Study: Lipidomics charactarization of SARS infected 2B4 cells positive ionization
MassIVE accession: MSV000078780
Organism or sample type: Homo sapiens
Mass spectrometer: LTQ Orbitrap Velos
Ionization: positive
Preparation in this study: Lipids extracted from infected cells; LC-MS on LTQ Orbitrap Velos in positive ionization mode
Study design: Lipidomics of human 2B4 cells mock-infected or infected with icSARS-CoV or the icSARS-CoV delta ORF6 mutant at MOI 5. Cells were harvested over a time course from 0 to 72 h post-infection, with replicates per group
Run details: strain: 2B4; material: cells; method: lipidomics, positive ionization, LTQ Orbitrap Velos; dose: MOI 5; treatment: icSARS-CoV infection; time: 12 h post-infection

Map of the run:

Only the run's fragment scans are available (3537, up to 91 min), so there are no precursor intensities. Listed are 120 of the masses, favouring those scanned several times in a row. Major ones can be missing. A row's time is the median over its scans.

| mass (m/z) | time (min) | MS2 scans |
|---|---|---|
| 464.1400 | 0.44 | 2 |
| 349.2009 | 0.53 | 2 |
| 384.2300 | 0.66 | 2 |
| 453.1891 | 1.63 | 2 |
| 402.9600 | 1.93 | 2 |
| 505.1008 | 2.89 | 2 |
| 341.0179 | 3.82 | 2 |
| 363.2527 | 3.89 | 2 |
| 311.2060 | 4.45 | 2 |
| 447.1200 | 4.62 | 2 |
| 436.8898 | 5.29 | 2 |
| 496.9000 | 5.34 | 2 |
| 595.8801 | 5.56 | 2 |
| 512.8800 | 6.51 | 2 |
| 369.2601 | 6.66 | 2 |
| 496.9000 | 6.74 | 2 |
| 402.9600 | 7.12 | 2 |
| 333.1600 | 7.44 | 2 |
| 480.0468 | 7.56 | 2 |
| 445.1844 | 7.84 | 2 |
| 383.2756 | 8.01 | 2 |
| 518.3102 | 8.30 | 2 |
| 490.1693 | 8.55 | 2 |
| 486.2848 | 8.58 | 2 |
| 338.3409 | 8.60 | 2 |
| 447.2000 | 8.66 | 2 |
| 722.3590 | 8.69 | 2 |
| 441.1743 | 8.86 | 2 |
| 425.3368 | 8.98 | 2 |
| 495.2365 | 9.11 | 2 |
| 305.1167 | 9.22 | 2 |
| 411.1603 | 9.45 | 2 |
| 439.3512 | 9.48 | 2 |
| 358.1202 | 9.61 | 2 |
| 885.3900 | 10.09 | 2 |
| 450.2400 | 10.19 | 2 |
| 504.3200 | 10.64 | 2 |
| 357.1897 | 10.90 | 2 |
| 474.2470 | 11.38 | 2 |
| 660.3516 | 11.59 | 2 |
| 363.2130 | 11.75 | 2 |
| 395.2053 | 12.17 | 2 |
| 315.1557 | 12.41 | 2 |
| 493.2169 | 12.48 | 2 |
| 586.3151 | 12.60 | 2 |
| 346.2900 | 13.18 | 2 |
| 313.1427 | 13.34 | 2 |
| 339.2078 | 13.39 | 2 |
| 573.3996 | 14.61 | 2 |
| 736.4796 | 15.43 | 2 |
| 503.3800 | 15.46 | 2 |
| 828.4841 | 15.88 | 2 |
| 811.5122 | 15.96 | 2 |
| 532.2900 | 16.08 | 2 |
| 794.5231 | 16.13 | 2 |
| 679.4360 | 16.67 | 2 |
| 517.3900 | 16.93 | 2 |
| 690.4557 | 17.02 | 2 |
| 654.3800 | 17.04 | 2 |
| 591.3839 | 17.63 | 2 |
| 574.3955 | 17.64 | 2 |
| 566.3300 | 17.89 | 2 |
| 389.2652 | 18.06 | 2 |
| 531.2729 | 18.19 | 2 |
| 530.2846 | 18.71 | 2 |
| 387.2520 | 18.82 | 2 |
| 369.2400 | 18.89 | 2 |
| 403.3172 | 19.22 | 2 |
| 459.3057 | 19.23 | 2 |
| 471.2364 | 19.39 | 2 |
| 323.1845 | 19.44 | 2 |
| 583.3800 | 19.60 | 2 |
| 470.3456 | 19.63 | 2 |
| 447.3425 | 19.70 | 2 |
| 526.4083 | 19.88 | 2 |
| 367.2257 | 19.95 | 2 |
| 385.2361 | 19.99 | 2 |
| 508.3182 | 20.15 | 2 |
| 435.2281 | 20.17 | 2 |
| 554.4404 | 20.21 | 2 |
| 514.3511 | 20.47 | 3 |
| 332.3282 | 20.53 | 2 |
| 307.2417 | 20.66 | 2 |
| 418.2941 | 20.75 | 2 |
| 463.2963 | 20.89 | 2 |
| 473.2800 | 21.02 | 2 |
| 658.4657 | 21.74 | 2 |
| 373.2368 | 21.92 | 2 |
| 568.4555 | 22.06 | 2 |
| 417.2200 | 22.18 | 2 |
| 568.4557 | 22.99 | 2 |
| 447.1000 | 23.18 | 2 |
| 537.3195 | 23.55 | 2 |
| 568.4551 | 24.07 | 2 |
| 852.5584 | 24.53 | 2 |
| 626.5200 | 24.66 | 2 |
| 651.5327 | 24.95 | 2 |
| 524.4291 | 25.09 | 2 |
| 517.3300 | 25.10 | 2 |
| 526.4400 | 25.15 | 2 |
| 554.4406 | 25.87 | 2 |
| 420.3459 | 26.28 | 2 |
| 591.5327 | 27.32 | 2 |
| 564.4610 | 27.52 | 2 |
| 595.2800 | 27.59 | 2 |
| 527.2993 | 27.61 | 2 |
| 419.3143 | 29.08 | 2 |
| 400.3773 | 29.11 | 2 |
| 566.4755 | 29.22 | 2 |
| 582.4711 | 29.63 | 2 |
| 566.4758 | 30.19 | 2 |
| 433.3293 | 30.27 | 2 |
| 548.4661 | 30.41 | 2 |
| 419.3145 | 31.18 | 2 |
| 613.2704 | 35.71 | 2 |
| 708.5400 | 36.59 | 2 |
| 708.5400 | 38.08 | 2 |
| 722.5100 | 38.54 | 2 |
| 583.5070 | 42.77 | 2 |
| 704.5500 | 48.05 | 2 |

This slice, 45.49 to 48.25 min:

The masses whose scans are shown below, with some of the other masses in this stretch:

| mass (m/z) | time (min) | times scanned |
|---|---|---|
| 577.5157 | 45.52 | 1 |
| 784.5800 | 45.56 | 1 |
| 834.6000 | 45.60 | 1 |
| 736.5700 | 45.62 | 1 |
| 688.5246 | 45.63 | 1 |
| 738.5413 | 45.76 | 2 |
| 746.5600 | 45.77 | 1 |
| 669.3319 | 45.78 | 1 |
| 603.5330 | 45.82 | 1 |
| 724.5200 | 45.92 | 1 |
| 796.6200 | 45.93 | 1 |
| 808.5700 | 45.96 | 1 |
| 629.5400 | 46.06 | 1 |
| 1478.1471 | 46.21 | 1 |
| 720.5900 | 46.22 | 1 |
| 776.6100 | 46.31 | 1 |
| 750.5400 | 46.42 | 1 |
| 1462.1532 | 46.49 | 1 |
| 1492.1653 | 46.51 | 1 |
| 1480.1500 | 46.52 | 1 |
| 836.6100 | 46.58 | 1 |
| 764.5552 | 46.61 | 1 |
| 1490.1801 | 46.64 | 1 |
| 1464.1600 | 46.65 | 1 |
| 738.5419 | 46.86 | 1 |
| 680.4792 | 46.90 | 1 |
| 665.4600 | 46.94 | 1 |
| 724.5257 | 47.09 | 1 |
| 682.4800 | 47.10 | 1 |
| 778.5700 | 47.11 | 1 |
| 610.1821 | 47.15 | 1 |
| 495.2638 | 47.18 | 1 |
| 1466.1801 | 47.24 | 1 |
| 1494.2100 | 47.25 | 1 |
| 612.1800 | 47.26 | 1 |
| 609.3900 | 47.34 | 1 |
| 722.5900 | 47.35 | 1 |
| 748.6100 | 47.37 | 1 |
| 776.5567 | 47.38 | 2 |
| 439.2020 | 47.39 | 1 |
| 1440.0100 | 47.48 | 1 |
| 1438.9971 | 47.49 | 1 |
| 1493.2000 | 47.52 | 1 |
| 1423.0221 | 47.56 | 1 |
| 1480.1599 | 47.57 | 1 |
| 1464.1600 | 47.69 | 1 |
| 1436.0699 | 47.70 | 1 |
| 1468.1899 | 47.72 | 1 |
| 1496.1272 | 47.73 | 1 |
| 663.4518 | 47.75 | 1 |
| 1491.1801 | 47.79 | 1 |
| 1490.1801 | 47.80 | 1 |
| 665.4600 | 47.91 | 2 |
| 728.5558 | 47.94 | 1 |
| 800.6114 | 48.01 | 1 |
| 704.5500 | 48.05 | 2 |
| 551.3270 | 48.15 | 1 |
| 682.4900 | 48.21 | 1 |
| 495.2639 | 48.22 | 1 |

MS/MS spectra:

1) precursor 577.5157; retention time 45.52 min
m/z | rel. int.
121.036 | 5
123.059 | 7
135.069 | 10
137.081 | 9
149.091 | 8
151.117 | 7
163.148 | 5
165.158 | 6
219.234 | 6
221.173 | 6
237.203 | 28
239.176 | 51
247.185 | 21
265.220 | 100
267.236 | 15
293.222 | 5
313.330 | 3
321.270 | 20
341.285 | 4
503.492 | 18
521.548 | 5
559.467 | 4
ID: Ion formula probably C37H69O4+. A better scan would help confirm this.

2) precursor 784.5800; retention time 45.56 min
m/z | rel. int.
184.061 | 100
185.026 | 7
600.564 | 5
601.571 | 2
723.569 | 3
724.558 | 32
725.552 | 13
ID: Ion formula probably C44H83NO8P+.
Annotated peaks: 184.061 C8H10NO4+; 724.558 C42H79NO6P+ loss of C2H4O2; 725.552 C42H78O7P+ loss of C2H5NO

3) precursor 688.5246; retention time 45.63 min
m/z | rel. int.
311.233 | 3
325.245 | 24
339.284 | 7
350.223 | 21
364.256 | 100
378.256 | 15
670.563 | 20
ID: Ion formula C38H75NO7P+; adduct and structure open. A better scan would help confirm this.

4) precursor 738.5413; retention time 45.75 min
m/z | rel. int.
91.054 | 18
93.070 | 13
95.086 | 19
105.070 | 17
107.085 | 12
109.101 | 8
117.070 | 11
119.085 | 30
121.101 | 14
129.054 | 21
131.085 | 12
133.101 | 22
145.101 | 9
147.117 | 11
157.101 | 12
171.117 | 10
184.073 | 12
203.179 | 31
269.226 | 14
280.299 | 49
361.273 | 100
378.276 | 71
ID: Ion formula C42H77NO7P+; adduct and structure open.
Annotated peaks: 91.054 C7H7+; 93.070 C7H9+; 95.086 C7H11+; 105.070 C8H9+; 107.085 C8H11+; 109.101 C8H13+; 117.070 C9H9+; 119.085 C9H11+; 121.101 C9H13+; 129.054 C6H9O3+; 131.085 C10H11+; 133.101 C10H13+; 145.101 C11H13+; 147.117 C11H15+; 157.101 C12H13+; 171.117 C13H15+; 184.073 C5H15NO4P+; 203.179 C15H23+; 269.226 C20H29+; 280.299 C19H38N+; 361.273 C23H37O3+; 378.276 C19H41NO4P+

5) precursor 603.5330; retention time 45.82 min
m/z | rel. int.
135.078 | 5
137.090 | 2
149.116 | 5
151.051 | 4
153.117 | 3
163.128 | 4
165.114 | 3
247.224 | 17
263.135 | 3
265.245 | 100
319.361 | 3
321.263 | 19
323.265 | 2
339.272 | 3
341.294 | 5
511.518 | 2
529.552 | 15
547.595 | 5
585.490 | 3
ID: Ion formula C39H71O4+; adduct and structure open. A better scan would help confirm this. Some main peaks are unassigned, so the spectrum may be mixed.

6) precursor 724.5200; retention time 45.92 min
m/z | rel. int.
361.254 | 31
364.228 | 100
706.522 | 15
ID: Ion formula probably C41H75NO7P+. A better scan would help confirm this.
Annotated peaks: 361.254 C26H33O+; 364.228 C24H30NO2+

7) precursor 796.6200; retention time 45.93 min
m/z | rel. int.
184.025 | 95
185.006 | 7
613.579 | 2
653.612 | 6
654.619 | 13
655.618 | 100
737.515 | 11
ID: Ion formula probably C46H87NO7P+. A better scan would help confirm this.
Annotated peaks: 654.619 C44H80NO2+

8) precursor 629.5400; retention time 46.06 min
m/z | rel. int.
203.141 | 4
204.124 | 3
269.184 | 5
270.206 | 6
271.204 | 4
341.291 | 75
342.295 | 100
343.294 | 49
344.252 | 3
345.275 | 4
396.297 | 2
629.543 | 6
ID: Ion formula probably C41H71O4+. The selected precursor is its M+2 isotope peak.

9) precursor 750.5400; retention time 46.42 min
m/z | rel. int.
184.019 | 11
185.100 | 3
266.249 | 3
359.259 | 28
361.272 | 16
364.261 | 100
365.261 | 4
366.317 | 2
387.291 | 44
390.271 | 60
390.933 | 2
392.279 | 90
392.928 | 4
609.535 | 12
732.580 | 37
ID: Ion formula probably C43H77NO7P+. Class: Glycerophospholipids.
Annotated peaks: 359.259 C23H35O3+; 361.272 C23H37O3+; 387.291 C25H39O3+; 392.279 C23H38NO4+; 609.535 C38H74O3P+

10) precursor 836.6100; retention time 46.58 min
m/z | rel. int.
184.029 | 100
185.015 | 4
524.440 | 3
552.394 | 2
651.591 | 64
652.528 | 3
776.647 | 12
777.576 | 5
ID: Ion formula probably C48H87NO8P+.
Annotated peaks: 184.029 C8H9O3P+•; 651.591 C41H79O5+; 777.576 C46H82O7P+ loss of C2H5NO

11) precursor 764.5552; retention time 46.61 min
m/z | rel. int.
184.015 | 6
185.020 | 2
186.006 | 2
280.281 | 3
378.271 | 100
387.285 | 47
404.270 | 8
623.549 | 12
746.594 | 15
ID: Ion formula probably C44H79NO7P+. A better scan would help confirm this.

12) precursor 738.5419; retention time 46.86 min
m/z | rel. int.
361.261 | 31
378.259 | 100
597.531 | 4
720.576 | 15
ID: Ion formula C42H77NO7P+; adduct and structure open. A better scan would help confirm this.

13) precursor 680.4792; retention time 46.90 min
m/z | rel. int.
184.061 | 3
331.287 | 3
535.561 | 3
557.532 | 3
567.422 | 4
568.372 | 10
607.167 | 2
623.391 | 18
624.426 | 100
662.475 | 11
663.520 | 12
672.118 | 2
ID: Ion formula probably C42H67NO4P+. Another ion of the same compound would help confirm this.
Annotated peaks: 624.426 C39H61O4P+•

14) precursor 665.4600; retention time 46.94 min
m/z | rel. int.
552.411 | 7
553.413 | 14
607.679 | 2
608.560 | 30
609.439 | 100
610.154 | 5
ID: [M+H]+ of C42H63O4P; best candidate, uncertain: Tris(2,4-di-tert-butylphenyl)phosphate, CC(C)(C)c1ccc(OP(=O)(Oc2ccc(C(C)(C)C)cc2C(C)(C)C)Oc2ccc(C(C)(C)C)cc2C(C)(C)C)c(C(C)(C)C)c1. The selected precursor is its M+2 isotope peak.

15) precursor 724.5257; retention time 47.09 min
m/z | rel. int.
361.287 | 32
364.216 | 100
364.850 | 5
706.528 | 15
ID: Ion formula probably C41H75NO7P+.

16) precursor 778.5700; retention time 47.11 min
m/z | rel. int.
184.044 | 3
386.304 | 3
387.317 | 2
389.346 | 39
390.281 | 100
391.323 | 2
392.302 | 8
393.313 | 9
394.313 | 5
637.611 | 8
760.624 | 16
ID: Ion formula probably C45H81NO7P+. A better scan would help confirm this.
Annotated peaks: 390.281 C27H36NO+

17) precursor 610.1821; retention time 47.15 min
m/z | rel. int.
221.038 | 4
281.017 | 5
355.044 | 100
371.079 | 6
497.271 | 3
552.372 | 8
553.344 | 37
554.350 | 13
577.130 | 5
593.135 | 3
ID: Likely siloxane background ion. A better scan would help confirm this.

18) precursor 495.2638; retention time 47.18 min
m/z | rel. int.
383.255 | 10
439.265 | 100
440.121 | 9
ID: Ion formula C30H40O4P+; adduct and structure open. A better scan would help confirm this. Some main peaks are unassigned, so the spectrum may be mixed.

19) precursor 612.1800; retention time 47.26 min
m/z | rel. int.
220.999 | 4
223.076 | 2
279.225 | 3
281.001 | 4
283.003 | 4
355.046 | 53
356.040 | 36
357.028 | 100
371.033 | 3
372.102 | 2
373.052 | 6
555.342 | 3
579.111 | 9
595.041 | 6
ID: Likely siloxane background ion. A better scan would help confirm this.

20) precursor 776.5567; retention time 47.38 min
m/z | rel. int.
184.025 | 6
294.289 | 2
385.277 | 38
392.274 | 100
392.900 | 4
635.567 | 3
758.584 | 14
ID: Ion formula probably C45H79NO7P+.

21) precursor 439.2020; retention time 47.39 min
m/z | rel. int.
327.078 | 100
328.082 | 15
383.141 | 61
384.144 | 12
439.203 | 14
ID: Likely formula C26H31O4P ([M+H]+, ion C26H32O4P+).
Annotated peaks: 327.078 C18H16O4P+; 383.141 C22H24O4P+ loss of C4H8; 439.203 precursor

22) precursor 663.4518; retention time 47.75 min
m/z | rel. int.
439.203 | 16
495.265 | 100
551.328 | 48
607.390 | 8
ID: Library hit: Tris(2,4-di-tert-butylphenyl)phosphate; C42H63O4P; [M+H]+; CC(C)(C)c1ccc(OP(=O)(Oc2ccc(C(C)(C)C)cc2C(C)(C)C)Oc2ccc(C(C)(C)C)cc2C(C)(C)C)c(C(C)(C)C)c1.
Annotated peaks: 439.203 C26H32O4P+; 495.265 C30H40O4P+; 551.328 C34H48O4P+; 607.390 C38H56O4P+ loss of C4H8

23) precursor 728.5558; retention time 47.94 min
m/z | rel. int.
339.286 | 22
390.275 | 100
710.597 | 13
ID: Ion formula C41H79NO7P+; adduct and structure open.
Annotated peaks: 390.275 C20H41NO4P+

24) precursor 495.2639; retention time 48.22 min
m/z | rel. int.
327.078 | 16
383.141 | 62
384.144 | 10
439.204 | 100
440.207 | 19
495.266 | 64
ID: Ion formula C30H40O4P+; adduct and structure open.
Annotated peaks: 327.078 C18H16O4P+; 383.141 C22H24O4P+; 439.204 C26H32O4P+ loss of C4H8; 495.266 precursor

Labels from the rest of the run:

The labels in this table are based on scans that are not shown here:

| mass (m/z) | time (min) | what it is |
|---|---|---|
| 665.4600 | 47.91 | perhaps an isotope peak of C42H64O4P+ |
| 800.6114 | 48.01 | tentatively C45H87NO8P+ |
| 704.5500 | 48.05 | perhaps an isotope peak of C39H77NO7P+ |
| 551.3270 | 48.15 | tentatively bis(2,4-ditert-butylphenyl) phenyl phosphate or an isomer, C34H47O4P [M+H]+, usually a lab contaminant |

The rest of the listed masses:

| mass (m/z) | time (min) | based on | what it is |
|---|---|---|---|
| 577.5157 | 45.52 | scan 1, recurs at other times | tentatively C37H69O4+ (perhaps background, or a peak's tail) |
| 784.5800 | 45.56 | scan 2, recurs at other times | tentatively C44H83NO8P+ (perhaps background, or a peak's tail) |
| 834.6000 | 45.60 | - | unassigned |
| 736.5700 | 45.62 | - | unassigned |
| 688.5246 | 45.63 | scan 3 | probably C38H75NO7P+ |
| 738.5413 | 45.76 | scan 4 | C42H77NO7P+ |
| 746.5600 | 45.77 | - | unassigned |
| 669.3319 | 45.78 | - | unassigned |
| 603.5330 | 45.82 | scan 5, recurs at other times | probably C39H71O4+ (the spectrum may be mixed) (perhaps background, or a peak's tail) |
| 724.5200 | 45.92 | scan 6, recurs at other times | tentatively C41H75NO7P+ (perhaps background, or a peak's tail) |
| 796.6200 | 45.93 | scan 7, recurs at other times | tentatively C46H87NO7P+ (perhaps background, or a peak's tail) |
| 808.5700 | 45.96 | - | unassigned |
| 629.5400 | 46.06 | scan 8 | perhaps an isotope peak of C41H71O4+ |
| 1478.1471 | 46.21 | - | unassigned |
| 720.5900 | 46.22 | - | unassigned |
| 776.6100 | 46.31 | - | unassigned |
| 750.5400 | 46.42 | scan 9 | tentatively C43H77NO7P+ |
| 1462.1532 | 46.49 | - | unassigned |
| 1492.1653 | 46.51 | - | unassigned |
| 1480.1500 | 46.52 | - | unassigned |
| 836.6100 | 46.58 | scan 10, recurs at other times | tentatively C48H87NO8P+ (perhaps background, or a peak's tail) |
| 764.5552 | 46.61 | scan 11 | tentatively C44H79NO7P+ |
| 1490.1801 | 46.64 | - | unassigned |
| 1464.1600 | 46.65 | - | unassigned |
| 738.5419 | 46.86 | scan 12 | probably C42H77NO7P+ |
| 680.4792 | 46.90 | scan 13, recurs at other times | tentatively C42H67NO4P+ (perhaps background, or a peak's tail) |
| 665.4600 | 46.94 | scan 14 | perhaps an isotope peak of C42H64O4P+ |
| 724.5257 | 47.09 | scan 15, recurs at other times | tentatively C41H75NO7P+ (perhaps background, or a peak's tail) |
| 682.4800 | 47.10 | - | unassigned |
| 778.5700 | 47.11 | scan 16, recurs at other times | tentatively C45H81NO7P+ (perhaps background, or a peak's tail) |
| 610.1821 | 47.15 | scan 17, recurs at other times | probably a siloxane background ion (perhaps background, or a peak's tail) |
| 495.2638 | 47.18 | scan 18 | probably C30H40O4P+ (the spectrum may be mixed) |
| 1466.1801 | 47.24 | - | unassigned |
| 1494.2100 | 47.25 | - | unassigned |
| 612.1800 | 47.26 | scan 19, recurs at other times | probably a siloxane background ion (perhaps background, or a peak's tail) |
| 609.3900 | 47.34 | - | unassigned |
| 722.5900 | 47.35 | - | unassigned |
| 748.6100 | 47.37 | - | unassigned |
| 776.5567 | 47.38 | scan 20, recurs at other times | tentatively C45H79NO7P+ (perhaps background, or a peak's tail) |
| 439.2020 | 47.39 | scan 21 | probably C26H31O4P [M+H]+ |
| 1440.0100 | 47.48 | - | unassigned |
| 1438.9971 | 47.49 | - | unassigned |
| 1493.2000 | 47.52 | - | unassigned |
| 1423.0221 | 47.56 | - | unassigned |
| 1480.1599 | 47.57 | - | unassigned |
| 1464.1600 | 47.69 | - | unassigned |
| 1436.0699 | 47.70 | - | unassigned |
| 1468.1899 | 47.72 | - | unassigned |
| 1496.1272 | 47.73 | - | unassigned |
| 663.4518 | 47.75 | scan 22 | putatively Tris(2,4-di-tert-butylphenyl)phosphate, C42H63O4P [M+H]+, usually a lab contaminant |
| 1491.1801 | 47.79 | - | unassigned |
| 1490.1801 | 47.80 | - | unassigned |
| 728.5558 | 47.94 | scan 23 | C41H79NO7P+ |
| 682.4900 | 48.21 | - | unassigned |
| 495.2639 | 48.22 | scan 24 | C30H40O4P+ |